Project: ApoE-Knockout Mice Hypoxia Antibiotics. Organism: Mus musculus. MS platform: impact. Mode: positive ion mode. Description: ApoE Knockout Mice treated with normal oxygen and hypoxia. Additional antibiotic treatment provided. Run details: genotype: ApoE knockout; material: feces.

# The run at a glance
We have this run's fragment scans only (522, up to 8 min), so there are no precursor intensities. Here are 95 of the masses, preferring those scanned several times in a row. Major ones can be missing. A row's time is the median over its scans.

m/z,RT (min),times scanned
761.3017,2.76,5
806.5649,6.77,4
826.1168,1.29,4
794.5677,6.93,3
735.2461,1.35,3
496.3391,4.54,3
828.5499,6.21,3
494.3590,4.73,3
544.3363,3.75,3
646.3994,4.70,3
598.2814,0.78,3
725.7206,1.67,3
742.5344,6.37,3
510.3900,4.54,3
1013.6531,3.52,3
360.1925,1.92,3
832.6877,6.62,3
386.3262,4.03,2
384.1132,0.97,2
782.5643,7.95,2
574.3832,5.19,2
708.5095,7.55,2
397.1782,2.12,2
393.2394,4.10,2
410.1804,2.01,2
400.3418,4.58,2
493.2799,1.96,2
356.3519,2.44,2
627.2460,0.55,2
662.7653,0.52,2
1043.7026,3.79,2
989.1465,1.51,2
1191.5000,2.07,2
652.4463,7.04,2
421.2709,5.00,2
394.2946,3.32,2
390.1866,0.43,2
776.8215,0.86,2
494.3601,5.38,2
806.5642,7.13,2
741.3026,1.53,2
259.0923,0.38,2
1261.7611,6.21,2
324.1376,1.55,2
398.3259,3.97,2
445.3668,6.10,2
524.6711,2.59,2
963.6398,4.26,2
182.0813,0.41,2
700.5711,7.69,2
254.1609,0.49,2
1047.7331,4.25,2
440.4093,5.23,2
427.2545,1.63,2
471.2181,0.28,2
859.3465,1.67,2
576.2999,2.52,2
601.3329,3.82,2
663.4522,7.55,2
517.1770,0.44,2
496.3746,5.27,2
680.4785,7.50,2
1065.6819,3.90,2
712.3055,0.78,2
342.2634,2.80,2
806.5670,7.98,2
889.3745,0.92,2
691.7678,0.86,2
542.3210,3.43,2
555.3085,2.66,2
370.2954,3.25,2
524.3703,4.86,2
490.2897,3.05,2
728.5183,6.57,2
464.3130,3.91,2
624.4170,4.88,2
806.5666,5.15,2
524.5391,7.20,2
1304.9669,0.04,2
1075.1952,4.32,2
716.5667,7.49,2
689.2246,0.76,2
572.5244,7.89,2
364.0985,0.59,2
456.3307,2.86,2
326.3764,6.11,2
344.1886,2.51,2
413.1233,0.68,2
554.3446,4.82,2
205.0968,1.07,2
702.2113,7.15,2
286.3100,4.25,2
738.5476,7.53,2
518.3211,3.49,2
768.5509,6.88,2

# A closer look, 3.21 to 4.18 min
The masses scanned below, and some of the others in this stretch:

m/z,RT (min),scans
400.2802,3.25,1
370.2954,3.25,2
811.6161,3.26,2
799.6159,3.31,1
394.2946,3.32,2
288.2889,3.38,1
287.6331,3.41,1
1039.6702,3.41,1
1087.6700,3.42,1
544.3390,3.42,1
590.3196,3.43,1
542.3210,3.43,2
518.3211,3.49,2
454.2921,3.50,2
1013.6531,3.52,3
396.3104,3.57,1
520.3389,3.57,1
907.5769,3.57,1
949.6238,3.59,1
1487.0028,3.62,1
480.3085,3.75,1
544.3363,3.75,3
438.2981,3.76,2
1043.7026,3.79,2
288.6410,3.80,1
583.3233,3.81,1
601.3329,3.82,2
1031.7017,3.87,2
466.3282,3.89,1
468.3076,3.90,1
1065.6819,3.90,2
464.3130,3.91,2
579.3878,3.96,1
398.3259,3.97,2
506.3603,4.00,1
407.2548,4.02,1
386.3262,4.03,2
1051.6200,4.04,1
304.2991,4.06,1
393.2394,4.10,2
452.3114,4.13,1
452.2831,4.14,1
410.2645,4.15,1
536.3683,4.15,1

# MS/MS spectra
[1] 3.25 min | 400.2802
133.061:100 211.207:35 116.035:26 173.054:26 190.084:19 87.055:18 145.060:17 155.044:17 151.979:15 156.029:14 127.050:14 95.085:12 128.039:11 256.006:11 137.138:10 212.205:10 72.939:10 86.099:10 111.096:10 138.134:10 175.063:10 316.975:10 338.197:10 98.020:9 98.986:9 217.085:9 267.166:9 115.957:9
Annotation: Likely formula C20H37N3O5 ([M+H]+, ion C20H38N3O5+). Confidence 0.74.
Assigned peaks:
- 217.085: C13H13O3+
- 156.029: C6H6NO4+
- 155.044: C6H7N2O3+
- 145.060: C5H9N2O3+
- 133.061: C4H9N2O3+
- 127.050: C5H7N2O2+
- 95.085: C7H11+
- 87.055: C3H7N2O+
Chance of each structure for C20H37N3O5 [M+H]+:
- CCCCCCCCCCCCCC(=O)NCC(=O)NC(CC(N)=O)C(=O)O 40%
- CCCCCCCCCCCCCC(=O)NCC(=O)NCC(=O)NCC(=O)O 7%
- CCCCCCCCCCCCCC(=O)NCC(=O)NC(CC(=O)O)C(N)=O (in silico) 3%
- something else 50%

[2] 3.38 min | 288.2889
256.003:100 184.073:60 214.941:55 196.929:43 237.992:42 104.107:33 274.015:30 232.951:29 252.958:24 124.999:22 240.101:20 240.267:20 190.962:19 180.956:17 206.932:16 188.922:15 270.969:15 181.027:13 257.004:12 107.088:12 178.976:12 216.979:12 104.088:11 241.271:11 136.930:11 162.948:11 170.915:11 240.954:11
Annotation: By mass alone: 104.107 C5H14NO+. Often a marker: 104.107 (choline); isomers are possible.

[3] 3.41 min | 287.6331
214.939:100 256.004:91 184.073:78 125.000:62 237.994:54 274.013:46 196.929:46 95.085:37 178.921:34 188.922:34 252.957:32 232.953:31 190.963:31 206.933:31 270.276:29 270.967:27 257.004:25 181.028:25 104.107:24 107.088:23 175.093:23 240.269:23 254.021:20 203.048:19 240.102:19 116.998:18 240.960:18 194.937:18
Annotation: Unknown.

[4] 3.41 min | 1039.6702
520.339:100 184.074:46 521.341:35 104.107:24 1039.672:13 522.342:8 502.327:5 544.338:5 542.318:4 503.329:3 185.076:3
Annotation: Best ion formula, uncertain: C52H101N2O14P2+. A better scan would help confirm this. Some main peaks are unassigned, so the spectrum may be mixed.

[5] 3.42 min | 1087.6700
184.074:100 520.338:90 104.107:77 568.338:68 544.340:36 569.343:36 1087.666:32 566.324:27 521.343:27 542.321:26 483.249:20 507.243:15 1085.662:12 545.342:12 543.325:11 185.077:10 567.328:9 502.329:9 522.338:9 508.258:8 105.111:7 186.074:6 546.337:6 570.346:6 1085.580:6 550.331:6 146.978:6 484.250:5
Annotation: Composition C56H101N2O14P2+; not identified further. This ion alone may not settle the call. Some main peaks are unassigned, so the spectrum may be mixed.

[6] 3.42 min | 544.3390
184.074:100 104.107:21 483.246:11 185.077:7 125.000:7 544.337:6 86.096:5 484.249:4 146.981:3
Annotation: Probably LPC 20:4, C28H50NO7P, as [M+H]+. Confidence 0.88.
Assigned peaks:
- 544.337: C28H51NO7P+ (precursor)
- 184.074: C5H15NO4P+
- 125.000: C2H6O4P+
- 104.107: C5H14NO+
- 86.096: C5H12N+

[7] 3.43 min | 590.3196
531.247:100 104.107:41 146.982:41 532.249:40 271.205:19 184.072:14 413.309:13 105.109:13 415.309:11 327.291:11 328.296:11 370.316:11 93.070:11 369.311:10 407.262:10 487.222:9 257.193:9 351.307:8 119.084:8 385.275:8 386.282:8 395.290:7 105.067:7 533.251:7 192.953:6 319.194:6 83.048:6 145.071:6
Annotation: Probably LPC 22:6, C30H50NO7P, as [M+Na]+. A better scan would help confirm this. Confidence 0.70.
Assigned peaks:
- 531.247: C27H41NaO7P+
- 487.222: C25H37NaO6P+
- 369.311: C24H42NaO+
- 328.296: C21H39NNa+
- 327.291: C23H37N+•
- 271.205: C19H27O+
- 192.953: C4H2O7P+
- 146.982: C2H5NaO4P+
- 104.107: C5H14NO+
- 93.070: C7H9+
- 83.048: C5H7O+

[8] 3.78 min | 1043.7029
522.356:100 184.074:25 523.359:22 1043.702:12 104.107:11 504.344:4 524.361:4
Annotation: Composition C52H105N2O14P2+; not identified further. Some main peaks are unassigned, so the spectrum may be mixed.

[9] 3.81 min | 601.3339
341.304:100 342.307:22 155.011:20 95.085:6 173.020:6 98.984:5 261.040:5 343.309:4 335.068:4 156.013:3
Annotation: Probably LPI 18:0, C27H53O12P, as [M+H]+. A better scan would help confirm this. Confidence 0.71.
Assigned peaks:
- 341.304: C21H41O3+
- 261.040: C13H9O6+
- 173.020: C3H10O6P+
- 155.011: C3H8O5P+
- 98.984: H4O4P+
- 95.085: C7H11+

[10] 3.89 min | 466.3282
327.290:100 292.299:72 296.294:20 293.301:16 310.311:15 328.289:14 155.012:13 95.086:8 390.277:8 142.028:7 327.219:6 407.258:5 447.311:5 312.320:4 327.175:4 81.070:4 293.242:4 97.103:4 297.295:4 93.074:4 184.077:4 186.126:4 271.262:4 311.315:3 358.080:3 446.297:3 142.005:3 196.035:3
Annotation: Tentatively the lipid LPE O-18:1 (C23H48NO6P, [M+H]+). A better scan would help confirm this. Confidence 0.57.
Assigned peaks:
- 390.277: C20H41NO4P+
- 327.290: C20H39O3+
- 310.311: C20H40NO+
- 296.294: C19H38NO+
- 292.299: C20H38N+
- 95.086: C7H11+
- 81.070: C6H9+

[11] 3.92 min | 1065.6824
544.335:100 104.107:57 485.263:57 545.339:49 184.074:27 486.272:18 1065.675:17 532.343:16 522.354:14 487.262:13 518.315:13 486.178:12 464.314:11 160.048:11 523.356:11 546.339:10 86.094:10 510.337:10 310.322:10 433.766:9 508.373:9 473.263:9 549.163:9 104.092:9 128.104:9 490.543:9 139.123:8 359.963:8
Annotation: Composition C52H104N2NaO14P2+; not identified further. Confidence 0.91. Class: Glycerophospholipids. This ion alone may not settle the call.
Assigned peaks:
- 1065.675: C52H104N2NaO14P2+ (precursor)
- 139.123: C8H15N2+
- 104.107: C5H14NO+

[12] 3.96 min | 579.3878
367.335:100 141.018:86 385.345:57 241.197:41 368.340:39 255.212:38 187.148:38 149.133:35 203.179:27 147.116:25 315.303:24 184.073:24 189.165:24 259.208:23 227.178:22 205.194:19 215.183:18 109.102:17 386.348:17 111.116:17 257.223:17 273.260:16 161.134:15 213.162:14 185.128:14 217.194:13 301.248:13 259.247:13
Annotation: Composition C33H55O8+; not identified further.

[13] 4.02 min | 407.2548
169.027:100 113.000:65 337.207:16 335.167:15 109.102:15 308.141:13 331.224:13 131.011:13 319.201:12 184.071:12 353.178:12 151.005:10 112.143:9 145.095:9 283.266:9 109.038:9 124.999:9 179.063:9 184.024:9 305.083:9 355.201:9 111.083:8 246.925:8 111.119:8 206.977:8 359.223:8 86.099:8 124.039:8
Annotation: Best ion formula, uncertain: C20H40O6P+. A better scan would help confirm this.

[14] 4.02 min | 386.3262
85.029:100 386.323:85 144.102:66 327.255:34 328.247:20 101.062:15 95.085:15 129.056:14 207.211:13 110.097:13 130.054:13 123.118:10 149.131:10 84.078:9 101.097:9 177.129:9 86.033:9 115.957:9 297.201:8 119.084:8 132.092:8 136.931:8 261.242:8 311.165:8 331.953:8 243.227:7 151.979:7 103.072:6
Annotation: By mass alone: 144.102 C7H14NO2+, 110.097 C7H12N+, 85.029 C4H5O2+.

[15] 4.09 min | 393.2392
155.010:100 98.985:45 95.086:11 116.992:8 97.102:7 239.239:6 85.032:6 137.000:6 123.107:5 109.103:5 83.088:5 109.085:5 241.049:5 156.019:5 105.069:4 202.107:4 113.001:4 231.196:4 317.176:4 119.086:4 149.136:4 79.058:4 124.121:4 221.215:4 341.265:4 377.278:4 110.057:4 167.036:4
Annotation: Best ion formula, uncertain: C19H38O6P+. A better scan would help confirm this. Confidence 0.83.
Assigned peaks:
- 155.010: C3H8O5P+
- 137.000: C3H6O4P+
- 119.086: C9H11+
- 105.069: C8H9+
- 98.985: H4O4P+
- 95.086: C7H11+

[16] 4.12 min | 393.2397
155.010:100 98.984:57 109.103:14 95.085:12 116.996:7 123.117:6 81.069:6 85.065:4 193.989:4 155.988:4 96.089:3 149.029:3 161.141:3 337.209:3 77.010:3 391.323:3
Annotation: Best ion formula, uncertain: C19H38O6P+. A better scan would help confirm this. Confidence 0.83.
Assigned peaks:
- 155.010: C3H8O5P+
- 123.117: C9H15+
- 98.984: H4O4P+
- 95.085: C7H11+
- 81.069: C6H9+

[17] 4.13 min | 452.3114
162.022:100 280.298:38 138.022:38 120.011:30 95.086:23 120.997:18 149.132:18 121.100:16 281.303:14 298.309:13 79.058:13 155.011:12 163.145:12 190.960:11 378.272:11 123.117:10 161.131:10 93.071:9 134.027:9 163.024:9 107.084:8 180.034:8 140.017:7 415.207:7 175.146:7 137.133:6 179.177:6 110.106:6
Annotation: Best ion formula, uncertain: C22H47NO6P+. A better scan would help confirm this. Confidence 0.72.
Assigned peaks:
- 298.309: C19H40NO+
- 149.132: C11H17+
- 137.133: C10H17+
- 123.117: C9H15+
- 121.100: C9H13+
- 95.086: C7H11+

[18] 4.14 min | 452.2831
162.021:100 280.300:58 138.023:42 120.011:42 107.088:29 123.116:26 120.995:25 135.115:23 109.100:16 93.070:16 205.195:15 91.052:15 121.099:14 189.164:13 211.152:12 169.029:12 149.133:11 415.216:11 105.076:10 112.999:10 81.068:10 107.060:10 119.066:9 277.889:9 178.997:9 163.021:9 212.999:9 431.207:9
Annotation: Best ion formula, uncertain: C25H42NO4S+. A better scan would help confirm this. Confidence 0.76.
Assigned peaks:
- 280.300: C19H38N+
- 211.152: C13H23S+
- 205.195: C15H25+
- 189.164: C14H21+
- 163.021: C9H7OS+
- 162.021: C5H8NO3S+
- 149.133: C11H17+
- 138.023: C3H8NO3S+
- 123.116: C9H15+
- 120.995: C3H5O3S+
- 120.011: C3H6NO2S+
- 93.070: C7H9+

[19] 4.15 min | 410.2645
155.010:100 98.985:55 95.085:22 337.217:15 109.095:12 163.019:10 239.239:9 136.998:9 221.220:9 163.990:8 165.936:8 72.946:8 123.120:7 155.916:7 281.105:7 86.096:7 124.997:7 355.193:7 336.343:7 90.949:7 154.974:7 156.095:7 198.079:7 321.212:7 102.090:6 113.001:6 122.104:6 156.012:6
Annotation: Best ion formula, uncertain: C19H41NO6P+. A better scan would help confirm this. Confidence 0.75.
Assigned peaks:
- 155.010: C3H8O5P+
- 154.974: C2H4O6P+
- 102.090: C5H12NO+
- 98.985: H4O4P+
- 95.085: C7H11+
- 86.096: C5H12N+

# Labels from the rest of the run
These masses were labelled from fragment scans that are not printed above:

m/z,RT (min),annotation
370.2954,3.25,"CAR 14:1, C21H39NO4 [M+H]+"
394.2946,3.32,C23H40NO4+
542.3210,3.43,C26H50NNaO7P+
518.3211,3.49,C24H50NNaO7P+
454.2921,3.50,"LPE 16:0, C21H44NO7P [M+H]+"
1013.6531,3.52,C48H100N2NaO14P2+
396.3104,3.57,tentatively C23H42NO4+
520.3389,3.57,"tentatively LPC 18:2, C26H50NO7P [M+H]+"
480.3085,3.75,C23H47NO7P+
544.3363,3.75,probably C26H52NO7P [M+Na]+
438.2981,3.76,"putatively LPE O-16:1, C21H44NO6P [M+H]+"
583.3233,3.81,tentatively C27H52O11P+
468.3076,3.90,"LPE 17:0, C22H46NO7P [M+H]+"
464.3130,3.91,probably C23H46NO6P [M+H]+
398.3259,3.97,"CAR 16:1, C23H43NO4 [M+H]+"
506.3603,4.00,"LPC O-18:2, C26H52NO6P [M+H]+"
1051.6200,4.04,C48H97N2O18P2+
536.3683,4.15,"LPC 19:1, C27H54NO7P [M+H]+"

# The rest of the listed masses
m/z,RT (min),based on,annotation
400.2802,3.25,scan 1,probably C20H37N3O5 [M+H]+
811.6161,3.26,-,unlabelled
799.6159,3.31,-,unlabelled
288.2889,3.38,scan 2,unlabelled
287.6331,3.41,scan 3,unlabelled
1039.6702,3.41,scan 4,tentatively C52H101N2O14P2+ (the spectrum may be mixed)
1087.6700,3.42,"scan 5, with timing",probably [2M+H]+ of the molecule that gives 544.3390 (likely LPC 20:4)
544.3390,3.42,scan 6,"likely LPC 20:4, C28H50NO7P [M+H]+"
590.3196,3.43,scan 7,"likely LPC 22:6, C30H50NO7P [M+Na]+"
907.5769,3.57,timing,probably [2M+H]+ of the molecule that gives 454.2921 (LPE 16:0)
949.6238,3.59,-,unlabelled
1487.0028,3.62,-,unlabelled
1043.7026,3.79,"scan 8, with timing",probably [2M+H]+ of the molecule that gives 544.3363 (C26H52NO7P)
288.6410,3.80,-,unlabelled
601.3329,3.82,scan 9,"likely LPI 18:0, C27H53O12P [M+H]+"
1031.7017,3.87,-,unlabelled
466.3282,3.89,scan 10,"tentatively LPE O-18:1, C23H48NO6P [M+H]+"
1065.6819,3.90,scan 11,probably C52H104N2NaO14P2+
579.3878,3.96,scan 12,probably C33H55O8+
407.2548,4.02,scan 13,tentatively C20H40O6P+
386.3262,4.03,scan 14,unlabelled
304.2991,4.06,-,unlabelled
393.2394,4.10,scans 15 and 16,tentatively C19H38O6P+
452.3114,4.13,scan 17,tentatively C22H47NO6P+
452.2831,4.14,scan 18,tentatively C25H42NO4S+
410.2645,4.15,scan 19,tentatively C19H41NO6P+

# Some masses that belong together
- At 3.42 min, 2 masses probably come from one molecule, likely LPC 20:4 (C28H50NO7P): 544.3390 [M+H]+ and 1087.6700 [2M+H]+.
- At 3.50 min, 2 masses probably come from one molecule, LPE 16:0 (C21H44NO7P): 454.2921 [M+H]+ and 907.5769 [2M+H]+.
- At 3.75 min, 2 masses probably come from one molecule, C26H52NO7P: 544.3363 [M+Na]+ and 1043.7026 [2M+H]+.